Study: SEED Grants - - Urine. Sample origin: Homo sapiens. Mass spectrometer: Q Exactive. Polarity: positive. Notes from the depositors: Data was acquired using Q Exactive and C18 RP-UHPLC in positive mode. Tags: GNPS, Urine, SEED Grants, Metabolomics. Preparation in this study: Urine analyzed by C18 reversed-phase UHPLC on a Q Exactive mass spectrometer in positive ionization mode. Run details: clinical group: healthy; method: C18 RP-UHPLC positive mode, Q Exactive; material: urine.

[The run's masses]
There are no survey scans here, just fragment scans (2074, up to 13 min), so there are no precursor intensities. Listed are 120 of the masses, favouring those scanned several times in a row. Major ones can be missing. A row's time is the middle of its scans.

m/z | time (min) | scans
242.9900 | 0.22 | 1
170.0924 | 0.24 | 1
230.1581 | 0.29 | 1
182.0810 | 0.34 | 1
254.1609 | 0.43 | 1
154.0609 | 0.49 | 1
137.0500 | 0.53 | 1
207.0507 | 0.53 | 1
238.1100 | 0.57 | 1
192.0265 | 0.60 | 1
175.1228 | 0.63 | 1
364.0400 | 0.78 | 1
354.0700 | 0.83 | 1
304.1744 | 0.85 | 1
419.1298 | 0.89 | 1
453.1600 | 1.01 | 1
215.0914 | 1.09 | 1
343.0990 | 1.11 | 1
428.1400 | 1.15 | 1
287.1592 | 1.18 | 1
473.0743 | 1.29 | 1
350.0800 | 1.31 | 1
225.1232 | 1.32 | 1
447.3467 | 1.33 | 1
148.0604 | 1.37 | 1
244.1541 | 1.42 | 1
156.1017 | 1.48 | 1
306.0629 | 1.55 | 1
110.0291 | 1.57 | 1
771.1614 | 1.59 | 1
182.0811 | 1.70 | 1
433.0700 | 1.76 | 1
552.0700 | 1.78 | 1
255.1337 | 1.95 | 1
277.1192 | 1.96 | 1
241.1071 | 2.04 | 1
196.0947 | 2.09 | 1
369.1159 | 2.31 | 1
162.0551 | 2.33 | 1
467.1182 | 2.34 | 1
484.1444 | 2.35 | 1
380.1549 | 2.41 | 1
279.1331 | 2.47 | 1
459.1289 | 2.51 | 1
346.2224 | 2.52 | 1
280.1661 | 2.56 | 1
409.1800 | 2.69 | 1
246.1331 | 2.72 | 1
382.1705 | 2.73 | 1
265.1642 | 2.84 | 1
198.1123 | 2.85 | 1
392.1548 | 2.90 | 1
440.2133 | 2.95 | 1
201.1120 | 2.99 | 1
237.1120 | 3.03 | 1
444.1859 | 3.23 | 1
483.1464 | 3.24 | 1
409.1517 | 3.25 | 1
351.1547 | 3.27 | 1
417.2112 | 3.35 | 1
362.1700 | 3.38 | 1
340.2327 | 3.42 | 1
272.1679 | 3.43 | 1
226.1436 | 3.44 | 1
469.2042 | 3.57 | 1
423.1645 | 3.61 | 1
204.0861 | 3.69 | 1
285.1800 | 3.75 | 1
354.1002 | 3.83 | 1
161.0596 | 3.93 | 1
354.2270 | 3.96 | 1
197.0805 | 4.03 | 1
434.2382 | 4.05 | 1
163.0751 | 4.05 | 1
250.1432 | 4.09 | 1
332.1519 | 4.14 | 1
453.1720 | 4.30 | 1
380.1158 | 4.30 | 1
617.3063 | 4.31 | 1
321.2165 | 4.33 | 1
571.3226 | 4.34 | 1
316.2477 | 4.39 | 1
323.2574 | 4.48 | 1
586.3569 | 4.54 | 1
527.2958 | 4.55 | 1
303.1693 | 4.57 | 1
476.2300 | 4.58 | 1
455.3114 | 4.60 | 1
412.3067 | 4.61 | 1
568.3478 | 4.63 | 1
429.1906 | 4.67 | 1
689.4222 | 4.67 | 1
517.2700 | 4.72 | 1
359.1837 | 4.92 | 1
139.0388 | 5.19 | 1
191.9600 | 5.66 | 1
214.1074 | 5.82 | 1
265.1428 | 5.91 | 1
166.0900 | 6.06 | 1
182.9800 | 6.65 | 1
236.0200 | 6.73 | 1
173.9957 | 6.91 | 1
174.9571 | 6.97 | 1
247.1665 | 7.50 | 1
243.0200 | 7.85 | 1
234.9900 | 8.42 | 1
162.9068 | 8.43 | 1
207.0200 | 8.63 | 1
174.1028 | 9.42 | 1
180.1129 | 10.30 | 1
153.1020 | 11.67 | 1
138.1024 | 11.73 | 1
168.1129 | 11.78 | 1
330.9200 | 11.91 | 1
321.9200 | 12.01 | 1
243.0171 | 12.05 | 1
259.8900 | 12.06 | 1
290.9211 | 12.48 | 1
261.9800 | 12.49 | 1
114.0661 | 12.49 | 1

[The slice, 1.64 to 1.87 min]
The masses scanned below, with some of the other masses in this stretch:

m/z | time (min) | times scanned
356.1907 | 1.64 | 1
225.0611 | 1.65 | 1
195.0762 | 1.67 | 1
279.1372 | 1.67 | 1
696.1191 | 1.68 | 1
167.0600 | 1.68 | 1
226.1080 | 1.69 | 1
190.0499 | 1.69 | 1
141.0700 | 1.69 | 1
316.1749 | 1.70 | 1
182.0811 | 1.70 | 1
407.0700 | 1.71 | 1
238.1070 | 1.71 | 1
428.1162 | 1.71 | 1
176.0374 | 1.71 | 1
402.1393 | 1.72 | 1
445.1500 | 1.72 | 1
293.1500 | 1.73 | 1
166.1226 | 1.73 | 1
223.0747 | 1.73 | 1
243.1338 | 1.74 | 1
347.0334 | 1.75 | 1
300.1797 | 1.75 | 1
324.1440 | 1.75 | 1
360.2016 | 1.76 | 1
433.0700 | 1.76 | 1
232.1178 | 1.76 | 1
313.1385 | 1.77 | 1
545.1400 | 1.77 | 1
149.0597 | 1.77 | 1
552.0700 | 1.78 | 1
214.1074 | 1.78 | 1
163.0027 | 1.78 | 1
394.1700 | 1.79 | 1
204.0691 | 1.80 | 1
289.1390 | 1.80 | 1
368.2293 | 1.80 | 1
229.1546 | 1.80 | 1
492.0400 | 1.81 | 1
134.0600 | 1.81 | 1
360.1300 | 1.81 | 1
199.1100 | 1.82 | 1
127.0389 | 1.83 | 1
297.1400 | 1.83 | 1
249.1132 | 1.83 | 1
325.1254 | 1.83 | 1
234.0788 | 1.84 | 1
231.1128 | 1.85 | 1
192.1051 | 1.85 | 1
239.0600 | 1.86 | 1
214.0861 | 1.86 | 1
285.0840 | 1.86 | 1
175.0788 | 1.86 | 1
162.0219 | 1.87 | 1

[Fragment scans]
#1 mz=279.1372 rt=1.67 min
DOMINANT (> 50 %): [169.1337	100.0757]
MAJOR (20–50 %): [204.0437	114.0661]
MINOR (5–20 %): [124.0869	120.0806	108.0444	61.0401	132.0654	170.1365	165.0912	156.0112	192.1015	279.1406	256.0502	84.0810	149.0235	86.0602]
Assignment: Ion formula probably C11H23N2O4S+. This ion alone may not settle the call. Estimated probability 0.65.
Assigned peaks:
  m/z 84.0810 C5H10N+
  m/z 86.0602 C4H8NO+
  m/z 100.0757 C5H10NO+
  m/z 108.0444 C6H6NO+
  m/z 120.0806 C8H10N+
  m/z 132.0654 C5H10NO3+
  m/z 149.0235 C8H5O3+
  m/z 165.0912 C10H13O2+
  m/z 169.1337 C9H17N2O+
  m/z 192.1015 C11H14NO2+

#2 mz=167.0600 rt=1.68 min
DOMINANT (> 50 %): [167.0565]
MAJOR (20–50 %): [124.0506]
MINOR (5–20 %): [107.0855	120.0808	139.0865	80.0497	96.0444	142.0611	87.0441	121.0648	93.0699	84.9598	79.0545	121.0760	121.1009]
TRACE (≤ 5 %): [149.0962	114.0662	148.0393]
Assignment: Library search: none. Formula: undetermined. Fragments with one fitting formula: 87.0441 C4H7O2+.

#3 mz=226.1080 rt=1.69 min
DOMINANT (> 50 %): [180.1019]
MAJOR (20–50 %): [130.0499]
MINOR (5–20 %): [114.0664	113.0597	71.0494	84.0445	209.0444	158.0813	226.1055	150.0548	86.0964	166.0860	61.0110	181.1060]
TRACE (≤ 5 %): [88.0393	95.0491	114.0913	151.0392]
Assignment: C11H16NO4+; most likely C11H17NO5 as [M+H-H2O]+. No structure assigned. Estimated probability 0.78. Likely class: Carboxylic acids and derivatives. A better scan would help confirm this.
Assigned peaks:
  m/z 71.0494 C4H7O+
  m/z 84.0445 C4H6NO+
  m/z 86.0964 C5H12N+
  m/z 88.0393 C3H6NO2+
  m/z 95.0491 C6H7O+
  m/z 113.0597 C6H9O2+
  m/z 114.0913 C6H12NO+
  m/z 130.0499 C5H8NO3+
  m/z 150.0548 C8H8NO2+
  m/z 151.0392 C8H7O3+
  m/z 158.0813 C7H12NO3+
  m/z 166.0860 C9H12NO2+
  m/z 180.1019 C10H14NO2+
  m/z 226.1055 C11H16NO4+ (precursor)
Ranked candidates for C11H17NO5 [M+H-H2O]+:
  2-(hex-2-enoylamino)pentanedioic acid, CCCC=CC(=O)NC(CCC(=O)O)C(=O)O (in silico), p=16%
  not listed, p=84%

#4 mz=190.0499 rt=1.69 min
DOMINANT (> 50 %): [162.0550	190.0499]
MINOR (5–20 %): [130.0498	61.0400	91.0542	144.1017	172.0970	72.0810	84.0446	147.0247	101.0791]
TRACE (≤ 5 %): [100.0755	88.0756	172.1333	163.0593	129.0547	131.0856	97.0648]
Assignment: C10H8NO3+; most likely C10H7NO3 as [M+H]+. No structure assigned. Estimated probability 0.85.
Assigned peaks:
  m/z 91.0542 C7H7+
  m/z 162.0550 C9H8NO2+
  m/z 190.0499 C10H8NO3+ (precursor)
Ranked candidates for C10H7NO3 [M+H]+:
  Kynurenic acid, O=C(O)c1cc(=O)c2ccccc2[nH]1, p=35%
  8-hydroxy-2-quinolinecarboxylic acid, O=C(O)c1ccc2cccc(O)c2n1, p=4%
  not listed, p=61%

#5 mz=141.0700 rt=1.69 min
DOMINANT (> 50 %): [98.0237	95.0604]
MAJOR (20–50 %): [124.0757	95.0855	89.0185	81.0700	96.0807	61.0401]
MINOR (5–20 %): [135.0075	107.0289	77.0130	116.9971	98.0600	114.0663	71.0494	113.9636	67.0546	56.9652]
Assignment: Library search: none. Formula: undetermined.

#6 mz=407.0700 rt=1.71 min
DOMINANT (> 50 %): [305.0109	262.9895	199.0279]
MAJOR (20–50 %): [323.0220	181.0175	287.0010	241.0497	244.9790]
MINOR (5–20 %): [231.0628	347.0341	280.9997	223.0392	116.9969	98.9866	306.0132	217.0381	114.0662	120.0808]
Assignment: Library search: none. Formula: undetermined. Fragments with one fitting formula: 120.0808 C8H10N+, 114.0662 C4H8N3O+.

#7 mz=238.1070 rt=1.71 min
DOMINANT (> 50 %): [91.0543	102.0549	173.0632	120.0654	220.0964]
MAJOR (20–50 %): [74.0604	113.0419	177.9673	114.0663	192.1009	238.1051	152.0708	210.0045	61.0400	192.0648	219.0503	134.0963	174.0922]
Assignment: Tentatively phenylacetylthreonine, CC(O)C(NC(=O)Cc1ccccc1)C(=O)O or a related isomer (C12H15NO4, [M+H]+). Estimated probability 0.50. Likely class: Carboxylic acids and derivatives.
Assigned peaks:
  m/z 74.0604 C3H8NO+
  m/z 91.0543 C7H7+
  m/z 102.0549 C4H8NO2+
  m/z 120.0654 C4H10NO3+
  m/z 134.0963 C9H12N+
  m/z 152.0708 C8H10NO2+
  m/z 174.0922 C11H12NO+
  m/z 192.0648 C10H10NO3+
  m/z 192.1009 C11H14NO2+
  m/z 220.0964 C12H14NO3+
  m/z 238.1051 C12H16NO4+ (precursor)
Ranked candidates for C12H15NO4 [M+H]+:
  phenylacetylthreonine, CC(O)C(NC(=O)Cc1ccccc1)C(=O)O, p=20%
  not listed, p=80%

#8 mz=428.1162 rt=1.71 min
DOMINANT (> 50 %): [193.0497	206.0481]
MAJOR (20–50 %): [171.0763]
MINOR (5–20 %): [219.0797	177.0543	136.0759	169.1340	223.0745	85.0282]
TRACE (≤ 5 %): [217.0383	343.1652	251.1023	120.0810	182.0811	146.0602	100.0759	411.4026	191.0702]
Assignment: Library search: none. Formula: undetermined. Fragments with one fitting formula: 171.0763 C7H11N2O3+, 169.1340 C9H17N2O+, 136.0759 C8H10NO+, 85.0282 C4H5O2+.

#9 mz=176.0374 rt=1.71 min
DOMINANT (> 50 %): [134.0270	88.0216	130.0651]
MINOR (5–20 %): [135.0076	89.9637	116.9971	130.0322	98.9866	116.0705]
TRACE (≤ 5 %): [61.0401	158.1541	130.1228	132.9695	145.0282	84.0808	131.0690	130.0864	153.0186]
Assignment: Likely CC(=O)N1CSCC1C(=O)O (C6H9NO3S, [M+H]+). Estimated probability 0.75. Likely class: Carboxylic acids and derivatives.
Assigned peaks:
  m/z 88.0216 C3H6NS+
  m/z 89.9637 CNO2S+
  m/z 116.0705 C5H10NO2+
  m/z 130.0322 C5H8NOS+
  m/z 134.0270 C4H8NO2S+
Ranked candidates for C6H9NO3S [M+H]+:
  CC(=O)N1CSCC1C(=O)O, p=75%
  not listed, p=25%

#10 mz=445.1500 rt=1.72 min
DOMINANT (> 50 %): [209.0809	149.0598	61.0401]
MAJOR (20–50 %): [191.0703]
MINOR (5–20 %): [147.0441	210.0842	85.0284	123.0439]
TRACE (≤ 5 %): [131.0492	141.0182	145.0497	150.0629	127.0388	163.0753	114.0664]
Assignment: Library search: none. Ranked ion formulas (unconfirmed): C24H21N4O5+, score 0.39. Fragments with one fitting formula: 123.0439 C7H7O2+, 85.0284 C4H5O2+.

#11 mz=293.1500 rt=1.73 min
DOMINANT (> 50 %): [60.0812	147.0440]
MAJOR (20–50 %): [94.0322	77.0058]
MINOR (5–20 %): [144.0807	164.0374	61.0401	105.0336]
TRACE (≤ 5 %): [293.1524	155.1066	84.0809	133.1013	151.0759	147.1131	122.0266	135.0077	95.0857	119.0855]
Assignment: C15H21N2O4+; most likely C15H20N2O4 as [M+H]+. No structure assigned. A better scan would help confirm this. Estimated probability 0.86.
Assigned peaks:
  m/z 60.0812 C3H10N+
  m/z 105.0336 C7H5O+
  m/z 144.0807 C10H10N+
  m/z 147.0440 C9H7O2+
  m/z 293.1524 C15H21N2O4+ (precursor)

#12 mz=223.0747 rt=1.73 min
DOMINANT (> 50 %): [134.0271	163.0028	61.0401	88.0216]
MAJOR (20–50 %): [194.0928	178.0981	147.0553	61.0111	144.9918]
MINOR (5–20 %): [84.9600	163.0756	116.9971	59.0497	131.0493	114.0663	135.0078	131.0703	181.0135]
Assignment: C7H15N2O4S+; most likely C7H14N2O4S as [M+H]+. No structure assigned.

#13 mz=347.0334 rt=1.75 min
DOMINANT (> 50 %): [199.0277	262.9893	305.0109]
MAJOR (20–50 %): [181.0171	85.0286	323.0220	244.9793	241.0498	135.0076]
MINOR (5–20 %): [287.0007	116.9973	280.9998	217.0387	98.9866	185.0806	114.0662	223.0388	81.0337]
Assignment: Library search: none. Formula: undetermined. Fragments with one fitting formula: 114.0662 C4H8N3O+, 85.0286 C4H5O2+, 81.0337 C5H5O+.

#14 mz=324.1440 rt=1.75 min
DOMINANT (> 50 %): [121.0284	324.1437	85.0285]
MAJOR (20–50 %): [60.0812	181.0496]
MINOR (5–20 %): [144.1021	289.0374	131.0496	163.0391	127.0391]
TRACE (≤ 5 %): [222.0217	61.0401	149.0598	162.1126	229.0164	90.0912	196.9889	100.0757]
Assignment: Ion formula probably C16H22NO6+. Estimated probability 0.88.
Assigned peaks:
  m/z 60.0812 C3H10N+
  m/z 85.0285 C4H5O2+
  m/z 121.0284 C7H5O2+
  m/z 127.0391 C6H7O3+
  m/z 131.0496 C9H7O+
  m/z 144.1021 C7H14NO2+
  m/z 163.0391 C9H7O3+
  m/z 181.0496 C9H9O4+
  m/z 324.1437 C16H22NO6+ (precursor)

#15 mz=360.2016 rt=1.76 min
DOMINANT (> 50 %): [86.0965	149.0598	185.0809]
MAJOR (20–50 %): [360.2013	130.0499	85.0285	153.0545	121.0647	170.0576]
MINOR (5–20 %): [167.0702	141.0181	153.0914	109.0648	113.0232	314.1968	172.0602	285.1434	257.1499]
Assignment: Ion formula C17H30NO7+; adduct and structure open. Estimated probability 0.92. Likely class: Fatty Acyls. A better scan would help confirm this.
Assigned peaks:
  m/z 85.0285 C4H5O2+
  m/z 86.0965 C5H12N+
  m/z 109.0648 C7H9O+
  m/z 113.0232 C5H5O3+
  m/z 121.0647 C8H9O+
  m/z 130.0499 C5H8NO3+
  m/z 141.0181 C6H5O4+
  m/z 149.0598 C9H9O2+
  m/z 153.0545 C8H9O3+
  m/z 153.0914 C9H13O2+
  m/z 167.0702 C9H11O3+
  m/z 170.0576 C8H10O4+•
  m/z 172.0602 C7H10NO4+
  m/z 185.0809 C9H13O4+
  m/z 314.1968 C16H28NO5+
  m/z 360.2013 C17H30NO7+ (precursor)

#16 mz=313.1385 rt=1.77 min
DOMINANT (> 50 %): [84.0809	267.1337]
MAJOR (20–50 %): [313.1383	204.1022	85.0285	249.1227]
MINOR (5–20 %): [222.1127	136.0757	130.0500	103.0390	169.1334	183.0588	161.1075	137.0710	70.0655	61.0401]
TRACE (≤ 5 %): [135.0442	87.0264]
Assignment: Ion formula probably C14H21N2O6+. A better scan would help confirm this. Estimated probability 0.73.
Assigned peaks:
  m/z 70.0655 C4H8N+
  m/z 84.0809 C5H10N+
  m/z 85.0285 C4H5O2+
  m/z 103.0390 C4H7O3+
  m/z 130.0500 C5H8NO3+
  m/z 135.0442 C8H7O2+
  m/z 136.0757 C8H10NO+
  m/z 137.0710 C7H9N2O+
  m/z 161.1075 C10H13N2+
  m/z 169.1334 C9H17N2O+
  m/z 204.1022 C12H14NO2+
  m/z 222.1127 C12H16NO3+
  m/z 249.1227 C13H17N2O3+
  m/z 267.1337 C13H19N2O4+
  m/z 313.1383 C14H21N2O6+ (precursor)

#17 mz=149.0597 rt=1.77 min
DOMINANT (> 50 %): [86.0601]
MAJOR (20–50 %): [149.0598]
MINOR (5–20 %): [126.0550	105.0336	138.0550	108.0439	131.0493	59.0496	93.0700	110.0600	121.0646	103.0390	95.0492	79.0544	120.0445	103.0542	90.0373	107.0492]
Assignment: Ion formula C9H9O2+; adduct and structure open. Much of the strong signal is not assigned to this ion.

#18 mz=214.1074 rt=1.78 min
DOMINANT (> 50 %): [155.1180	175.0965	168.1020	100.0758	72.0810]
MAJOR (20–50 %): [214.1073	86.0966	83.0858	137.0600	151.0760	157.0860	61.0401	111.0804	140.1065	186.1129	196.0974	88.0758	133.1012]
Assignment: Ion formula C10H16NO4+; adduct and structure open. Estimated probability 1.00.
Assigned peaks:
  m/z 72.0810 C4H10N+
  m/z 83.0858 C6H11+
  m/z 86.0966 C5H12N+
  m/z 88.0758 C4H10NO+
  m/z 100.0758 C5H10NO+
  m/z 111.0804 C7H11O+
  m/z 137.0600 C8H9O2+
  m/z 140.1065 C8H14NO+
  m/z 151.0760 C9H11O2+
  m/z 157.0860 C8H13O3+
  m/z 168.1020 C9H14NO2+
  m/z 175.0965 C8H15O4+
  m/z 186.1129 C9H16NO3+
  m/z 196.0974 C10H14NO3+
  m/z 214.1073 C10H16NO4+ (precursor)

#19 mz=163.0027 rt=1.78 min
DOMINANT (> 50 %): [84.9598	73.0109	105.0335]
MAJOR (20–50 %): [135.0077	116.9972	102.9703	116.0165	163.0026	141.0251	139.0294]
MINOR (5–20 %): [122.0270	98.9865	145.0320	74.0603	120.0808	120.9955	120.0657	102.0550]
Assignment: Probably not a sample metabolite as such: calcium adduct ion, CaC3H6N3ONa+. Estimated probability 0.55.

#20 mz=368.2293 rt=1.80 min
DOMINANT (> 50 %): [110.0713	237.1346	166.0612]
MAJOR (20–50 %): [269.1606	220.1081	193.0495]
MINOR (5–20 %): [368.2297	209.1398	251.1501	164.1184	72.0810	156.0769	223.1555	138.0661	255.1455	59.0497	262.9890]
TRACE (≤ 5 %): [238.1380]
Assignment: Tentatively CC(C)CC(NC(=O)C(Cc1cnc[nH]1)NC(=O)C(N)C(C)C)C(=O)O or a related isomer (C17H29N5O4, [M+H]+). Estimated probability 0.52. Likely class: Polypeptides.
Assigned peaks:
  m/z 59.0497 C3H7O+
  m/z 72.0810 C4H10N+
  m/z 110.0713 C5H8N3+
  m/z 138.0661 C6H8N3O+
  m/z 156.0769 C6H10N3O2+
  m/z 164.1184 C9H14N3+
  m/z 166.0612 C7H8N3O2+
  m/z 193.0495 C10H9O4+
  m/z 209.1398 C10H17N4O+
  m/z 220.1081 C11H14N3O2+
  m/z 223.1555 C11H19N4O+
  m/z 237.1346 C11H17N4O2+
  m/z 251.1501 C12H19N4O2+
  m/z 255.1455 C11H19N4O3+
  m/z 269.1606 C12H21N4O3+
  m/z 368.2297 C17H30N5O4+ (precursor)
Ranked candidates for C17H29N5O4 [M+H]+:
  CCC(C)C(NC(=O)C(Cc1cnc[nH]1)NC(=O)C(N)C(C)C)C(=O)O, p=12%
  CC(C)CC(NC(=O)C(Cc1cnc[nH]1)NC(=O)C(N)C(C)C)C(=O)O, p=12%
  not listed, p=76%

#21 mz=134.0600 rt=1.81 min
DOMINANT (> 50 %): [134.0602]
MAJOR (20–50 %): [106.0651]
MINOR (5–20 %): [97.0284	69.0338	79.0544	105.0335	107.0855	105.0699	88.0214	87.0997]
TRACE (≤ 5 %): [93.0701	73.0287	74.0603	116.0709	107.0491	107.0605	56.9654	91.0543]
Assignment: C8H8NO+; most likely C8H7NO as [M+H]+. No structure assigned.

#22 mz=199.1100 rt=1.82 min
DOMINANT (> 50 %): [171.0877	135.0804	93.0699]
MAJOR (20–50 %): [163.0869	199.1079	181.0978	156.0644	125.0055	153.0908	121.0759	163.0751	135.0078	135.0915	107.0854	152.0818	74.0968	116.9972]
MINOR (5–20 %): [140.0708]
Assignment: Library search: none. Formula: undetermined. Fragments with one fitting formula: 135.0804 C9H11O+, 107.0854 C8H11+, 93.0699 C7H9+, 74.0968 C4H12N+.

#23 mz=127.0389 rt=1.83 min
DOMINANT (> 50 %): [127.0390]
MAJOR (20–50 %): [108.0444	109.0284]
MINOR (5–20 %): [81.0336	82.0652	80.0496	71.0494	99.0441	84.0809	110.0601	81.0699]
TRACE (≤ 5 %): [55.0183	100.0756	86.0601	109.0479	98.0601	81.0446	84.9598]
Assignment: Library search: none. Formula: undetermined. Mass differences fit H2O to 109.0284, CO to 99.0441, CH2O2 to 81.0336. Fragments with one fitting formula: 109.0284 C6H5O2+, 99.0441 C5H7O2+, 81.0446 C4H5N2+, 81.0336 C5H5O+, 71.0494 C4H7O+, 55.0183 C3H3O+.

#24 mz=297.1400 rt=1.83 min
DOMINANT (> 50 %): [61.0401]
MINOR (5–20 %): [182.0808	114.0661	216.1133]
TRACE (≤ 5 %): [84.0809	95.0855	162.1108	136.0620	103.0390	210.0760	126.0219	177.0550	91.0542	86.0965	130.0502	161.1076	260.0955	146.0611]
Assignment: Ion formula probably C12H22N2NaO5+. This ion alone may not settle the call. Estimated probability 0.57.
Assigned peaks:
  m/z 182.0808 C9H12NO3+

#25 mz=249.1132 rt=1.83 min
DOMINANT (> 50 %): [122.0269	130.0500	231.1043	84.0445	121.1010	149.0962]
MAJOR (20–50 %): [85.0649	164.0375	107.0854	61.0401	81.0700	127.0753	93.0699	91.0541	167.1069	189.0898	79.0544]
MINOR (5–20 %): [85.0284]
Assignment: Ion formula probably C14H17O4+. The call may need more than this one scan. Estimated probability 0.57.
Assigned peaks:
  m/z 79.0544 C6H7+
  m/z 81.0700 C6H9+
  m/z 85.0284 C4H5O2+
  m/z 85.0649 C5H9O+
  m/z 91.0541 C7H7+
  m/z 93.0699 C7H9+
  m/z 107.0854 C8H11+
  m/z 121.1010 C9H13+
  m/z 127.0753 C7H11O2+
  m/z 149.0962 C10H13O+
  m/z 167.1069 C10H15O2+

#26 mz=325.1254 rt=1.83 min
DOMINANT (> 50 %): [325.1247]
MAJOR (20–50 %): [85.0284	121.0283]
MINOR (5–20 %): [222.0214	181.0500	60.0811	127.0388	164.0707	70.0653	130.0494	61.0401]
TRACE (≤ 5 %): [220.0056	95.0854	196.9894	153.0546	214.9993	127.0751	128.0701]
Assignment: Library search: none. Formula: undetermined. Fragments with one fitting formula: 153.0546 C8H9O3+, 130.0494 C5H8NO3+, 127.0388 C6H7O3+, 95.0854 C7H11+, 85.0284 C4H5O2+, 70.0653 C4H8N+, 60.0811 C3H10N+.

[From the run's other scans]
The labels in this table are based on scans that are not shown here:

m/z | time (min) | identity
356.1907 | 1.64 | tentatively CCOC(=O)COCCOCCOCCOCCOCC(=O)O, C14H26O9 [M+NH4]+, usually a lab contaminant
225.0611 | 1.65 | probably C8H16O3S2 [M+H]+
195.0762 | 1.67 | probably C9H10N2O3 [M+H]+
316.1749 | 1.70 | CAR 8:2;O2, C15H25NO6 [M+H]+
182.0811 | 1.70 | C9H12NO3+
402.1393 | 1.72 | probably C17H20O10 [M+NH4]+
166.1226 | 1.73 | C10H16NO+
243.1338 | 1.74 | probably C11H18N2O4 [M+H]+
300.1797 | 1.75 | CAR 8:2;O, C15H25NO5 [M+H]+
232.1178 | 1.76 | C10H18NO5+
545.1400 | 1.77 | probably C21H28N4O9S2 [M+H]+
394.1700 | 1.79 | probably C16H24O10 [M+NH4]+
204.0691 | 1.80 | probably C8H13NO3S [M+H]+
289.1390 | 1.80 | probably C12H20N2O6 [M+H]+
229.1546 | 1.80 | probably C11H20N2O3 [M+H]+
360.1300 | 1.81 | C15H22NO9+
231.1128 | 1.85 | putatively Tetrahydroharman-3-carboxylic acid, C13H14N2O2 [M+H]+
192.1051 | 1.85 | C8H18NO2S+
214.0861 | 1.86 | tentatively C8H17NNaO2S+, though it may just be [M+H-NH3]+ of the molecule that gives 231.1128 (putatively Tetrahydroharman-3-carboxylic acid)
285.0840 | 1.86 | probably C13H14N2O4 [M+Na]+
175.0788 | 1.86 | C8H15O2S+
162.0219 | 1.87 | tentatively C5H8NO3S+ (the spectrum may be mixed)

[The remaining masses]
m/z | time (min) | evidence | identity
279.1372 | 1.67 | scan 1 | tentatively C11H23N2O4S+
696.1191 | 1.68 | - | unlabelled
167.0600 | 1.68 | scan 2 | unlabelled
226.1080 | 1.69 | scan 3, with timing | probably [M+H-NH3]+ of the molecule that gives 243.1338 (C11H18N2O4)
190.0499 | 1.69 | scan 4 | probably C10H7NO3 [M+H]+
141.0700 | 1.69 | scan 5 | unlabelled
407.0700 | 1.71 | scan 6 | unlabelled
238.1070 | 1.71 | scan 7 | tentatively phenylacetylthreonine or an isomer, C12H15NO4 [M+H]+
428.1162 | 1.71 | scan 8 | unlabelled
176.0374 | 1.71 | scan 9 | likely CC(=O)N1CSCC1C(=O)O, C6H9NO3S [M+H]+
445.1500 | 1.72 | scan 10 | unlabelled
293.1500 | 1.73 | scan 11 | probably C15H20N2O4 [M+H]+
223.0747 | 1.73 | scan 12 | probably C7H14N2O4S [M+H]+
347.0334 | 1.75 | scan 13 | unlabelled
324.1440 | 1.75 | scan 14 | tentatively C16H22NO6+
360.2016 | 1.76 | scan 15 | probably C17H30NO7+
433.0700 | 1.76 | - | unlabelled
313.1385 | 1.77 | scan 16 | tentatively C14H21N2O6+
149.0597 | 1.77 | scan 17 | probably C9H9O2+ (the spectrum may be mixed)
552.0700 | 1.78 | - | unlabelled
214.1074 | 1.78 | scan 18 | C10H16NO4+
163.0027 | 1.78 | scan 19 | probably a calcium adduct ion
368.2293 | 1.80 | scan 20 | tentatively CC(C)CC(NC(=O)C(Cc1cnc[nH]1)NC(=O)C(N)C(C)C)C(=O)O or an isomer, C17H29N5O4 [M+H]+
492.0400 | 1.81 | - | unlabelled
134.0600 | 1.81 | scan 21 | probably C8H7NO [M+H]+
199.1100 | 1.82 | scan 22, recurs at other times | unlabelled (perhaps background, or a peak's tail)
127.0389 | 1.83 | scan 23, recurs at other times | unlabelled (perhaps background, or a peak's tail)
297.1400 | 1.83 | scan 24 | tentatively C12H22N2NaO5+
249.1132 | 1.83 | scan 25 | tentatively C14H17O4+
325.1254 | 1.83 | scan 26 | unlabelled
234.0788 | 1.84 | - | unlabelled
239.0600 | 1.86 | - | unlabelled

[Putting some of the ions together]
- At 1.74 min, 2 masses probably come from one molecule, C11H18N2O4: 243.1338 [M+H]+ and 226.1080 [M+H-NH3]+.